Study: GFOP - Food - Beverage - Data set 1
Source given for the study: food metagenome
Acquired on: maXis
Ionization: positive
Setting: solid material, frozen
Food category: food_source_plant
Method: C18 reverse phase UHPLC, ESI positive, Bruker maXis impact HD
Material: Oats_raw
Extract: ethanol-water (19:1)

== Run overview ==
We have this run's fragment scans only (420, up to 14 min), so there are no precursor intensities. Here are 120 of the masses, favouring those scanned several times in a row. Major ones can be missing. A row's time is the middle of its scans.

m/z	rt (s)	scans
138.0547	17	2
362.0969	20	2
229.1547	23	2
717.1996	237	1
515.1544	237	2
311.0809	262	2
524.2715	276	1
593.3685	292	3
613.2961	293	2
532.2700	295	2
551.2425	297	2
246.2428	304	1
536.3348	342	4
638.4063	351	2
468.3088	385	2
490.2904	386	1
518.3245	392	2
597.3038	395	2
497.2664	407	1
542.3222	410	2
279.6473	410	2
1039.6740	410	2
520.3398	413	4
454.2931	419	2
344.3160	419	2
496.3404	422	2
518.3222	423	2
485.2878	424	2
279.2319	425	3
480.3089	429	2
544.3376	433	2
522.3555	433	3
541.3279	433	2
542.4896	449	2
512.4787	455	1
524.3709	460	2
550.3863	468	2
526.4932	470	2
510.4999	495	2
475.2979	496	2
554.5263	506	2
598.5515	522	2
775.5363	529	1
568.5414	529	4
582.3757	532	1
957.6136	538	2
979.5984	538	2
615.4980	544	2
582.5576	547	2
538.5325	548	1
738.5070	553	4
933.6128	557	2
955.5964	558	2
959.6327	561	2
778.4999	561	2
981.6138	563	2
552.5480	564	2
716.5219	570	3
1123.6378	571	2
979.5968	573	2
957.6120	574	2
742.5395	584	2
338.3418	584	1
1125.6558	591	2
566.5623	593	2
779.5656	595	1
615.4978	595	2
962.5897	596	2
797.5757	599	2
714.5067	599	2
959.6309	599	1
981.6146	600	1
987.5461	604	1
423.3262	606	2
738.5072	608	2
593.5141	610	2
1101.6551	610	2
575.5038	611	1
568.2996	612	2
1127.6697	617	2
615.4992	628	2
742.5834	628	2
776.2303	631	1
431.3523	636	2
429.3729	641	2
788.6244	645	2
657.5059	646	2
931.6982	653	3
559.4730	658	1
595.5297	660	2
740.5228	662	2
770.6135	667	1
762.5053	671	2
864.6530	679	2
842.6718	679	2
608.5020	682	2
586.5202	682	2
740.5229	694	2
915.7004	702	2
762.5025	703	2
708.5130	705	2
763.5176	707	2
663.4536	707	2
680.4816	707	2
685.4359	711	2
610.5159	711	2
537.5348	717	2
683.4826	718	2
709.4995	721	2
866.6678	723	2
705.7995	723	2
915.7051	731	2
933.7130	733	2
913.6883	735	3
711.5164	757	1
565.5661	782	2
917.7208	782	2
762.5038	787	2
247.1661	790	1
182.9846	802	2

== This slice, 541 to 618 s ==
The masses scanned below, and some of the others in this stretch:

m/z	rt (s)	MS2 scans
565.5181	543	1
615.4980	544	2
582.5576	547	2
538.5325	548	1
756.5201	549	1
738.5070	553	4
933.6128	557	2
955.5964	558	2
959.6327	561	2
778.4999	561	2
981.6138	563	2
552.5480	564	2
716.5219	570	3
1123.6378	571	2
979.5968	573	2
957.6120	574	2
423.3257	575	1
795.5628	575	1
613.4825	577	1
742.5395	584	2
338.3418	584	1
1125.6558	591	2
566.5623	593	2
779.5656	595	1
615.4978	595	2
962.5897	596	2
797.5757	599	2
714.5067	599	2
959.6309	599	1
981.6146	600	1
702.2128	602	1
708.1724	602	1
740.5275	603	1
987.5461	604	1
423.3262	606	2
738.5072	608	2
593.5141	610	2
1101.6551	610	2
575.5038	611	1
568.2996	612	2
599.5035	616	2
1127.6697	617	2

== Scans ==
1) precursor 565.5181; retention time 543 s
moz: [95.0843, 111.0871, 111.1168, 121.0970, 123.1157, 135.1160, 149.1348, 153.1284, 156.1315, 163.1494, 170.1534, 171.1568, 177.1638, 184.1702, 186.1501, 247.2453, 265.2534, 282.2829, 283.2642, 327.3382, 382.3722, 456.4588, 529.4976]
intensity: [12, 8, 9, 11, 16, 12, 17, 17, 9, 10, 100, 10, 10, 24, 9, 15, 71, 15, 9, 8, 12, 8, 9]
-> Ion formula probably C36H69O4+. This scan alone may not settle the call. Much of the strong signal is not assigned to this ion.

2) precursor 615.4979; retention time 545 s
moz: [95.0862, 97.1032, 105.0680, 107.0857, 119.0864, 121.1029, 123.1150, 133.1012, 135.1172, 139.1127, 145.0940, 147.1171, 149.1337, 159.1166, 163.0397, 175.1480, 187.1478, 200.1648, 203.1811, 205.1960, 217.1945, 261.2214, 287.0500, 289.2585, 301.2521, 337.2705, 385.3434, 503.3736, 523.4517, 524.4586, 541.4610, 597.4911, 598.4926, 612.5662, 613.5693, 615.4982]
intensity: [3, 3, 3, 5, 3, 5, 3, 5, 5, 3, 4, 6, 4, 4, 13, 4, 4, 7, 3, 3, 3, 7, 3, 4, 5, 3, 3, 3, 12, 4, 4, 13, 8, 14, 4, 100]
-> Ion formula probably C39H67O5+.
Assigned peaks:
95.0862 C7H11+
107.0857 C8H11+
119.0864 C9H11+
133.1012 C10H13+
135.1172 C10H15+
139.1127 C9H15O+
147.1171 C11H15+
159.1166 C12H15+
163.0397 C9H7O3+
175.1480 C13H19+
187.1478 C14H19+
205.1960 C15H25+
217.1945 C16H25+
261.2214 C18H29O+
301.2521 C21H33O+
503.3736 C31H51O5+
523.4517 C36H59O2+
524.4586 C36H60O2+•
541.4610 C36H61O3+
597.4911 C39H65O4+
615.4982 precursor

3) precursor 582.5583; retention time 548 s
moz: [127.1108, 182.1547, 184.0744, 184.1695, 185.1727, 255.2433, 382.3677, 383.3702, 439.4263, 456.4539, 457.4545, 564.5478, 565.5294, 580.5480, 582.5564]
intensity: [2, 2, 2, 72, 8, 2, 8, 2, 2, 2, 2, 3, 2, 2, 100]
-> Tentative formulas, best first: C40H72NO+ 0.48; C35H72N3O3+ 0.46.

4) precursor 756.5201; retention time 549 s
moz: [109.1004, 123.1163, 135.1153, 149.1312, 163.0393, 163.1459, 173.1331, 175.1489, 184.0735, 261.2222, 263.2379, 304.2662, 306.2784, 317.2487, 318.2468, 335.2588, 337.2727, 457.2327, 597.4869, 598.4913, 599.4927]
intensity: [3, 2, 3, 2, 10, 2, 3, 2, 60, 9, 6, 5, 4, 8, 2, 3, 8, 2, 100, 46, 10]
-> Tentatively the lipid PE 36:4;O (C41H74NO9P, [M+H]+).
Assigned peaks:
163.0393 C9H7O3+
184.0735 C5H15NO4P+
261.2222 C18H29O+
263.2379 C18H31O+
306.2784 C20H36NO+
317.2487 C21H33O2+
337.2727 C21H37O3+

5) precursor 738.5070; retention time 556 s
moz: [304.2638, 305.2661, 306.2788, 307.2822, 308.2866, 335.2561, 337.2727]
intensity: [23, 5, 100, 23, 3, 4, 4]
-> Ion C41H73NO8P+, likely [M+H]+ of C41H72NO8P; structure open. Likely class: Glycerophospholipids.
Assigned peaks:
304.2638 C20H34NO+
306.2788 C20H36NO+

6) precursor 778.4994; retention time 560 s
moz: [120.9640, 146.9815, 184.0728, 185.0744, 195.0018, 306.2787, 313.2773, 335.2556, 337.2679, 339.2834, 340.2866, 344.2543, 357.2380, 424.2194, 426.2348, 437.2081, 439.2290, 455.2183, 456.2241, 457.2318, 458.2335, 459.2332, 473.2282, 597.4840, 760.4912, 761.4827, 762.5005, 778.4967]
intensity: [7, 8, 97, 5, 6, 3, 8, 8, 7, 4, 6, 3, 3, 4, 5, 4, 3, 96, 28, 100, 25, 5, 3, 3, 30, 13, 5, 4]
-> Ion formula probably C43H73NO9P+. This scan alone may not settle the call.
Assigned peaks:
184.0728 C5H15NO4P+
437.2081 C23H34O6P+
455.2183 C23H36O7P+
760.4912 C43H71NO8P+
778.4967 precursor

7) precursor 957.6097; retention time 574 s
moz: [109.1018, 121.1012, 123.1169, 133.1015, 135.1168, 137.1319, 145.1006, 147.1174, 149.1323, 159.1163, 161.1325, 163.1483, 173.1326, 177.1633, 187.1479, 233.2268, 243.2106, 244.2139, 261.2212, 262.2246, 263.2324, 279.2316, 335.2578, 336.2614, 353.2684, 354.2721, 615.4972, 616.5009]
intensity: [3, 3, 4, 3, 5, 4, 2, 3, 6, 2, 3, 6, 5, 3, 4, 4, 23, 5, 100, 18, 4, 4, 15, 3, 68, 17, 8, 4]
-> Fragments with one fitting formula: 163.1483 C12H19+, 149.1323 C11H17+, 135.1168 C10H15+.

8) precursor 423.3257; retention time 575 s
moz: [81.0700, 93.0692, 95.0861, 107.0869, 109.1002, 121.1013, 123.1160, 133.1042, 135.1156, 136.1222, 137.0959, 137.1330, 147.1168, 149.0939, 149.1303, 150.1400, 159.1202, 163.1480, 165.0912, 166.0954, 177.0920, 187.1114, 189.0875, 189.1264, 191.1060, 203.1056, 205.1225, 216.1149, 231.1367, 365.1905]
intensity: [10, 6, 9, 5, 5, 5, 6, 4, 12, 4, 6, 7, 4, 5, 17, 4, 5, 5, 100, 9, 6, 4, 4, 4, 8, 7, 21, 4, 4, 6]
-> Ion formula probably C29H43O2+. Likely class: Prenol lipids.
Assigned peaks:
81.0700 C6H9+
93.0692 C7H9+
95.0861 C7H11+
121.1013 C9H13+
123.1160 C9H15+
137.0959 C9H13O+
137.1330 C10H17+
147.1168 C11H15+
163.1480 C12H19+
165.0912 C10H13O2+
177.0920 C11H13O2+
187.1114 C13H15O+
191.1060 C12H15O2+
205.1225 C13H17O2+
Ranked candidates:
Vatiquinone, CC(C)=CCCC(C)=CCCC(C)=CCCC(C)(O)CCC1=C(C)C(=O)C(C)=C(C)C1=O as [M+H-H2O]+, p=25%
CC(C)=CCCC(C)=CC=CC(C)=CCCC1(C)CCc2c(C)c(O)c(C)c(C)c2O1 as [M+H]+, p=17%
something else, p=58%

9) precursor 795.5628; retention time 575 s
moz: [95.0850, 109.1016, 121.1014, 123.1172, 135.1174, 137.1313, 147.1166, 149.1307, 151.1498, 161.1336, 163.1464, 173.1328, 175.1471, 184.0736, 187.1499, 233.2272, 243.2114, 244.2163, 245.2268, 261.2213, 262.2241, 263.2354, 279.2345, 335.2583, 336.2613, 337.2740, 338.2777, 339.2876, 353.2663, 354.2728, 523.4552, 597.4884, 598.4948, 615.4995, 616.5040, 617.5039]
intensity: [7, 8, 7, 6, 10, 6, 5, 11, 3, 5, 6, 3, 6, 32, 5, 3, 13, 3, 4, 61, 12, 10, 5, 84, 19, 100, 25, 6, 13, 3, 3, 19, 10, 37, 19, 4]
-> Mass differences fit C6H12O6 to 615.4995. Fragments with one fitting formula: 135.1174 C10H15+, 123.1172 C9H15+, 121.1014 C9H13+, 109.1016 C8H13+, 95.0850 C7H11+.

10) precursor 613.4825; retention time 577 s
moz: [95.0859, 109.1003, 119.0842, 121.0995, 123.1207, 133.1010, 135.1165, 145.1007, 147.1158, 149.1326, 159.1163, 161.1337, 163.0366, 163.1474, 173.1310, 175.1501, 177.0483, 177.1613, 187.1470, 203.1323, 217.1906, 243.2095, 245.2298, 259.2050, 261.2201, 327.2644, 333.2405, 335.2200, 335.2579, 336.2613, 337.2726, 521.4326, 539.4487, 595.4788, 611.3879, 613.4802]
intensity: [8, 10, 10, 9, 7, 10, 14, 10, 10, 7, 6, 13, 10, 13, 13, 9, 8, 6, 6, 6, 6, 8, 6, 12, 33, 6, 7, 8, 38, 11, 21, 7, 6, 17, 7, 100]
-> Composition C39H65O5+; not identified further. This scan alone may not settle the call.

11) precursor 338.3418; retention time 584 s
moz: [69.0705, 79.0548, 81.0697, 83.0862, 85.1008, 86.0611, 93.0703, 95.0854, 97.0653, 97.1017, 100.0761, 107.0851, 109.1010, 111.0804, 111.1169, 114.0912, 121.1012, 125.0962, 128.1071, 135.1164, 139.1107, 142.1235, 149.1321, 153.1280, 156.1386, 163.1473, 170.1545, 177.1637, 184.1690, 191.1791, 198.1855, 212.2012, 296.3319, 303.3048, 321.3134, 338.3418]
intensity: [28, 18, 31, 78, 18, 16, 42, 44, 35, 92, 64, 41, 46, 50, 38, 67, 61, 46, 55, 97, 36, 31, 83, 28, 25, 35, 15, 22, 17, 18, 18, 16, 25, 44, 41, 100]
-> Ion C22H44NO+, likely [M+H]+ of C22H43NO; structure open. Likely class: Fatty Acyls.
Assigned peaks:
69.0705 C5H9+
79.0548 C6H7+
81.0697 C6H9+
83.0862 C6H11+
85.1008 C6H13+
86.0611 C4H8NO+
93.0703 C7H9+
95.0854 C7H11+
97.0653 C6H9O+
97.1017 C7H13+
100.0761 C5H10NO+
107.0851 C8H11+
109.1010 C8H13+
111.0804 C7H11O+
111.1169 C8H15+
114.0912 C6H12NO+
121.1012 C9H13+
125.0962 C8H13O+
128.1071 C7H14NO+
135.1164 C10H15+
142.1235 C8H16NO+
149.1321 C11H17+
153.1280 C10H17O+
156.1386 C9H18NO+
163.1473 C12H19+
170.1545 C10H20NO+
177.1637 C13H21+
184.1690 C11H22NO+
198.1855 C12H24NO+
212.2012 C13H26NO+
296.3319 C20H42N+
303.3048 C22H39+
338.3418 precursor

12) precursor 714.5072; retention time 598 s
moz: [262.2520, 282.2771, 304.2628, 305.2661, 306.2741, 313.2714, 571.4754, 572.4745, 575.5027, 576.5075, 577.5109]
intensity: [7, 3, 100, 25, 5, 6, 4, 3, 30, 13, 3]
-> Ion C39H73NO8P+, likely [M+H]+ of C39H72NO8P; structure open. Likely class: Glycerophospholipids.
Assigned peaks:
262.2520 C18H32N+
304.2628 C20H34NO+
575.5027 C37H67O4+

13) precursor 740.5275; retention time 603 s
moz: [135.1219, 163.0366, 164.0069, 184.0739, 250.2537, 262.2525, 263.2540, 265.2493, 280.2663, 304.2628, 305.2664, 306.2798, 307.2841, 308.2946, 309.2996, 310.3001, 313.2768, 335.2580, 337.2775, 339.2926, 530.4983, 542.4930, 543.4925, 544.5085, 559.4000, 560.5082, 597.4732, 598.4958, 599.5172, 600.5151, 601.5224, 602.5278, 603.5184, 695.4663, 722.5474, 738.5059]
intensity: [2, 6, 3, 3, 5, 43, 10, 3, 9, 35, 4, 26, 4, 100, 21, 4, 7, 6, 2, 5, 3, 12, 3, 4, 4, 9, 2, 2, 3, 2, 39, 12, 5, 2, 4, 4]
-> [M+H]+ of C41H74NO8P; a weak lead is CCC=CCC=CCC=CCCCCCCCC(=O)OCC(O)COP(=O)(O)OCCNC(=O)CCCCCCCC=CCCCCCCCC or something close to it. Likely class: Glycerophospholipids.
Assigned peaks:
250.2537 C17H32N+
262.2525 C18H32N+
304.2628 C20H34NO+
306.2798 C20H36NO+
308.2946 C20H38NO+
335.2580 C21H35O3+
542.4930 C36H64NO2+
601.5224 C39H69O4+
Ranked candidates for C41H74NO8P [M+H]+:
CCC=CCC=CCC=CCCCCCCCC(=O)OCC(O)COP(=O)(O)OCCNC(=O)CCCCCCCC=CCCCCCCCC, p=40%
something else, p=60%

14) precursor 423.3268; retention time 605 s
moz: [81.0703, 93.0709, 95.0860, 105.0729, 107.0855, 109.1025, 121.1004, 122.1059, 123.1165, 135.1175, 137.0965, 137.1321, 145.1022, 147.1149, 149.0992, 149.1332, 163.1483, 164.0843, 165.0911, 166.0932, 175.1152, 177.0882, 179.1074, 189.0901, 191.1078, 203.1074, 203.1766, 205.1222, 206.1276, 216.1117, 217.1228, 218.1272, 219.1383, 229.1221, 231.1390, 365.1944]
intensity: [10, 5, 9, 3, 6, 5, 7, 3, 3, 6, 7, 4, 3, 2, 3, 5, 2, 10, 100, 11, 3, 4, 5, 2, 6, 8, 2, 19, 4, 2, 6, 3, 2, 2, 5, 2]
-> Ion formula probably C29H43O2+. Likely class: Prenol lipids.
Assigned peaks:
81.0703 C6H9+
93.0709 C7H9+
95.0860 C7H11+
107.0855 C8H11+
121.1004 C9H13+
135.1175 C10H15+
137.0965 C9H13O+
137.1321 C10H17+
149.1332 C11H17+
165.0911 C10H13O2+
179.1074 C11H15O2+
203.1074 C13H15O2+
205.1222 C13H17O2+
217.1228 C14H17O2+
231.1390 C15H19O2+
Ranked candidates:
Vatiquinone, CC(C)=CCCC(C)=CCCC(C)=CCCC(C)(O)CCC1=C(C)C(=O)C(C)=C(C)C1=O as [M+H-H2O]+, p=7%
CC(C=CC1C(C)CCCC1(C)C)=CC=CC1(C)CCc2c(C)c(O)c(C)c(C)c2O1 as [M+H]+, p=6%
CC(C)=CCCC(C)=CCCC(C)=CC=CC1(C)CCc2c(C)c(O)c(C)c(C)c2O1 as [M+H]+ (in silico), p=4%
something else, p=83%

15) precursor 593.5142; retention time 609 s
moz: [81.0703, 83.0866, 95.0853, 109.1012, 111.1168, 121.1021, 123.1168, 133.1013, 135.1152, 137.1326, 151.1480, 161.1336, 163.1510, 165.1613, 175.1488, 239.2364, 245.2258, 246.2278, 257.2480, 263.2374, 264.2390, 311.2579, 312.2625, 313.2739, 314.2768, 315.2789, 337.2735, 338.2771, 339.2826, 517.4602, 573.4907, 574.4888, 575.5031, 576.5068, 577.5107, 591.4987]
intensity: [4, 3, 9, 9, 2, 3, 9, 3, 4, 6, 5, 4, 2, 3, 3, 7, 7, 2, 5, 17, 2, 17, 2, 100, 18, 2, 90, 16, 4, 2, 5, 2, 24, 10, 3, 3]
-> Ion formula probably C37H69O5+.
Assigned peaks:
95.0853 C7H11+
109.1012 C8H13+
123.1168 C9H15+
137.1326 C10H17+
151.1480 C11H19+
239.2364 C16H31O+
245.2258 C18H29+
257.2480 C16H33O2+
263.2374 C18H31O+
311.2579 C19H35O3+
313.2739 C19H37O3+
337.2735 C21H37O3+
575.5031 C37H67O4+

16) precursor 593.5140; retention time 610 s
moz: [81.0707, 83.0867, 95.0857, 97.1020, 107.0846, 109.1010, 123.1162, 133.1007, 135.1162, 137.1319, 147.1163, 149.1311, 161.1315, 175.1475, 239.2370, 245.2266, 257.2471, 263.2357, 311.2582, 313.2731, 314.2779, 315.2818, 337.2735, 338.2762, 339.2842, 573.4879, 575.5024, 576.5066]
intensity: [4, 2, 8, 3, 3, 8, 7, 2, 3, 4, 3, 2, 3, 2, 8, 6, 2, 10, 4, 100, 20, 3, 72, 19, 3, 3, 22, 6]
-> Ion formula probably C37H69O5+.
Assigned peaks:
95.0857 C7H11+
109.1010 C8H13+
123.1162 C9H15+
239.2370 C16H31O+
245.2266 C18H29+
311.2582 C19H35O3+
313.2731 C19H37O3+
337.2735 C21H37O3+
575.5024 C37H67O4+

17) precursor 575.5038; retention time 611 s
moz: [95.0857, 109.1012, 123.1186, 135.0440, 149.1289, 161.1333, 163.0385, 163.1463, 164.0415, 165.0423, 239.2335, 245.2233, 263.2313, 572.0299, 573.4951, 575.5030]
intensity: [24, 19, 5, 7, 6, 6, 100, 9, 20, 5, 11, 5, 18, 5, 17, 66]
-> Ion formula probably C37H67O4+.
Assigned peaks:
95.0857 C7H11+
109.1012 C8H13+
135.0440 C8H7O2+
161.1333 C12H17+
163.0385 C9H7O3+
575.5030 precursor

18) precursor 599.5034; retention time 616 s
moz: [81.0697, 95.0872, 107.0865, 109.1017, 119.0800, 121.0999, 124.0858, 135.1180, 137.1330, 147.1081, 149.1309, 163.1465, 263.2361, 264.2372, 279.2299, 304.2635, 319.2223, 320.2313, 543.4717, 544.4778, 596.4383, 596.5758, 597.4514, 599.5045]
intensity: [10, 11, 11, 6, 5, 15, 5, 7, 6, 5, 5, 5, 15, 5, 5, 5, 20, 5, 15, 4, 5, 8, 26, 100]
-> Ion formula probably C39H67O4+.

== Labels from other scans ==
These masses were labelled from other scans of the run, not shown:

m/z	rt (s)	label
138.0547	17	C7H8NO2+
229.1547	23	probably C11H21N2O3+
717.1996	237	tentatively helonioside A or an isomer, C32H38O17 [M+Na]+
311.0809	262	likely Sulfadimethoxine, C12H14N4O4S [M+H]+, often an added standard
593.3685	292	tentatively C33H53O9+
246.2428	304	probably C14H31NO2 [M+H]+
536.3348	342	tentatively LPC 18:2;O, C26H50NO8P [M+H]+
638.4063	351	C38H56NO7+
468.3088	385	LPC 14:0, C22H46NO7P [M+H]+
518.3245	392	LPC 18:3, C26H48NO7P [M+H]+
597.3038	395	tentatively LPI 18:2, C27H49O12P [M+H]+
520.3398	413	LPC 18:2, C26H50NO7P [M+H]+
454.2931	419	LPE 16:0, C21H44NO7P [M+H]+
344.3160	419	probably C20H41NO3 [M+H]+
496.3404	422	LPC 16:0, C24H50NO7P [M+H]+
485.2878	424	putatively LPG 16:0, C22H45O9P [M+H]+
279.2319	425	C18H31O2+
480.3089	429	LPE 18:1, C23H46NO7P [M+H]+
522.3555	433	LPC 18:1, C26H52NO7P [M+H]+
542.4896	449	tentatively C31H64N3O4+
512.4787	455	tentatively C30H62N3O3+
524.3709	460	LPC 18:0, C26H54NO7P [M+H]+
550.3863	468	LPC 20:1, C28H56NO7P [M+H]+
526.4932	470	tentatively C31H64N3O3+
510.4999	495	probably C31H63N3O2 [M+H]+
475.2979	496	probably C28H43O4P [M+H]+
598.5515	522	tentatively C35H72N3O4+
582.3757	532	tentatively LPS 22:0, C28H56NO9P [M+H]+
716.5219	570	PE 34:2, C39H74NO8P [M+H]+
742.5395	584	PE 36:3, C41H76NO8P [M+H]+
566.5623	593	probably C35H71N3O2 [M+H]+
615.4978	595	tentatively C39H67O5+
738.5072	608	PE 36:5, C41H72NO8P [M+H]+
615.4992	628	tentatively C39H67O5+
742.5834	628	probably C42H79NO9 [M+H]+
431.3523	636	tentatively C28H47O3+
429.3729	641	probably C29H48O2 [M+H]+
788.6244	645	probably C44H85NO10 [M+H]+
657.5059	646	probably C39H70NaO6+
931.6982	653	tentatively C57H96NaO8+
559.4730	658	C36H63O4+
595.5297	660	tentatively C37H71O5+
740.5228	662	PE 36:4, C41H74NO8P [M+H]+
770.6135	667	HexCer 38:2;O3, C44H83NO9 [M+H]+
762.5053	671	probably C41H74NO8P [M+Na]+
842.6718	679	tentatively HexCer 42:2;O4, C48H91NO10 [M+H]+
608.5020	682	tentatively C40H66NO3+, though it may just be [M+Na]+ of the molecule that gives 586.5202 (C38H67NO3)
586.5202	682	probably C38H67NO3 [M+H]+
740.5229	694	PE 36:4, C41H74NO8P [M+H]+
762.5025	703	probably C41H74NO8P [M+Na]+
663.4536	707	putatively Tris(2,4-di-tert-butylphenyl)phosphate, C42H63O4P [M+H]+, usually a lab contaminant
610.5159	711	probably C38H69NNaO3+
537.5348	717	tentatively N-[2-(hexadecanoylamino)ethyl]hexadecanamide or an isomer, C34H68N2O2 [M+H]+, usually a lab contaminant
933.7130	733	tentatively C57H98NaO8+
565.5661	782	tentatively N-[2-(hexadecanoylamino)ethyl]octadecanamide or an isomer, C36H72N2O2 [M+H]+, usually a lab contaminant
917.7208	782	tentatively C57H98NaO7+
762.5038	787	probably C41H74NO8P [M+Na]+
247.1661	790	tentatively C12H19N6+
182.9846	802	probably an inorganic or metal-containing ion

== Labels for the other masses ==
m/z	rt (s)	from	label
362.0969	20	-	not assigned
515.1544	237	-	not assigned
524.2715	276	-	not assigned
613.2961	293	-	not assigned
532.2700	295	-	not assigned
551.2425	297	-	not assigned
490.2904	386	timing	probably [M+Na]+ of the molecule that gives 468.3088 (LPC 14:0)
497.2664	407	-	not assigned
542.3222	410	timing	probably [M+Na]+ of the molecule that gives 520.3398 (LPC 18:2)
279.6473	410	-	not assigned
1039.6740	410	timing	probably [2M+H]+ of the molecule that gives 520.3398 (LPC 18:2)
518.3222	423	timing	probably [M+Na]+ of the molecule that gives 496.3404 (LPC 16:0)
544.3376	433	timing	probably [M+Na]+ of the molecule that gives 522.3555 (LPC 18:1)
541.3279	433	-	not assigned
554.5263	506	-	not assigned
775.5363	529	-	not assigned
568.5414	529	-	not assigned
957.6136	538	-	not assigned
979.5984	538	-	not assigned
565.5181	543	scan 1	tentatively C36H69O4+ (the spectrum may be mixed)
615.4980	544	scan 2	tentatively C39H67O5+
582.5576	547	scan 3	not assigned
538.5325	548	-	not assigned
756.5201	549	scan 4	tentatively PE 36:4;O, C41H74NO9P [M+H]+
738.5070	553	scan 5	probably C41H72NO8P [M+H]+
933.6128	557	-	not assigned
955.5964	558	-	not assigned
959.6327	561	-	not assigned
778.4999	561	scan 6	tentatively C43H73NO9P+
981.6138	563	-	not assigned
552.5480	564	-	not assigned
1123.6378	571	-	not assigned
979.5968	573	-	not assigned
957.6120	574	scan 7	not assigned
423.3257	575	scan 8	tentatively C29H43O2+
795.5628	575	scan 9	not assigned
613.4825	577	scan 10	probably C39H65O5+
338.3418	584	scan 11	probably C22H43NO [M+H]+
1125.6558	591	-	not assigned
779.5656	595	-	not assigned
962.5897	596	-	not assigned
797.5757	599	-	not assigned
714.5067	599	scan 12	probably C39H72NO8P [M+H]+
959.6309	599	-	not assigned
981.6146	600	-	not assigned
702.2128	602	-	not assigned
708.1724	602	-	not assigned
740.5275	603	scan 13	tentatively CCC=CCC=CCC=CCCCCCCCC(=O)OCC(O)COP(=O)(O)OCCNC(=O)CCCCCCCC=CCCCCCCCC or an isomer, C41H74NO8P [M+H]+
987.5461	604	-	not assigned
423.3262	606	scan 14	tentatively C29H43O2+
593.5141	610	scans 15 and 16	tentatively C37H69O5+
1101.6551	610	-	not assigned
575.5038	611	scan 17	tentatively C37H67O4+
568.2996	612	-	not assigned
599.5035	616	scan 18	tentatively C39H67O4+
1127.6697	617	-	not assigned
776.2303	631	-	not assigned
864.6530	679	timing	probably [M+Na]+ of the molecule that gives 842.6718 (tentatively HexCer 42:2;O4)
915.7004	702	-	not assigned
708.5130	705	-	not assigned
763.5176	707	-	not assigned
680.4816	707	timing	probably [M+NH4]+ of the molecule that gives 663.4536 (putatively Tris(2,4-di-tert-butylphenyl)phosphate), usually a lab contaminant
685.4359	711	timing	probably [M+Na]+ of the molecule that gives 663.4536 (putatively Tris(2,4-di-tert-butylphenyl)phosphate), usually a lab contaminant
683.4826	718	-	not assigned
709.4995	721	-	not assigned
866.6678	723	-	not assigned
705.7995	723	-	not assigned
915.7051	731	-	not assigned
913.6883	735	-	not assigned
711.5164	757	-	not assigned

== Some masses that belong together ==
- At 385 s, 2 masses probably come from one molecule, LPC 14:0 (C22H46NO7P): 468.3088 [M+H]+ and 490.2904 [M+Na]+.
- At 413 s, 3 masses probably come from one molecule, LPC 18:2 (C26H50NO7P): 520.3398 [M+H]+, 542.3222 [M+Na]+ and 1039.6740 [2M+H]+.
- At 422 s, 2 masses probably come from one molecule, LPC 16:0 (C24H50NO7P): 496.3404 [M+H]+ and 518.3222 [M+Na]+.
- At 433 s, 2 masses probably come from one molecule, LPC 18:1 (C26H52NO7P): 522.3555 [M+H]+ and 544.3376 [M+Na]+.
- At 679 s, 2 masses probably come from one molecule, tentatively HexCer 42:2;O4 (C48H91NO10): 842.6718 [M+H]+ and 864.6530 [M+Na]+.
- At 707 s, 3 masses probably come from one molecule, putatively Tris(2,4-di-tert-butylphenyl)phosphate (C42H63O4P), usually a lab contaminant: 663.4536 [M+H]+, 685.4359 [M+Na]+ and 680.4816 [M+NH4]+.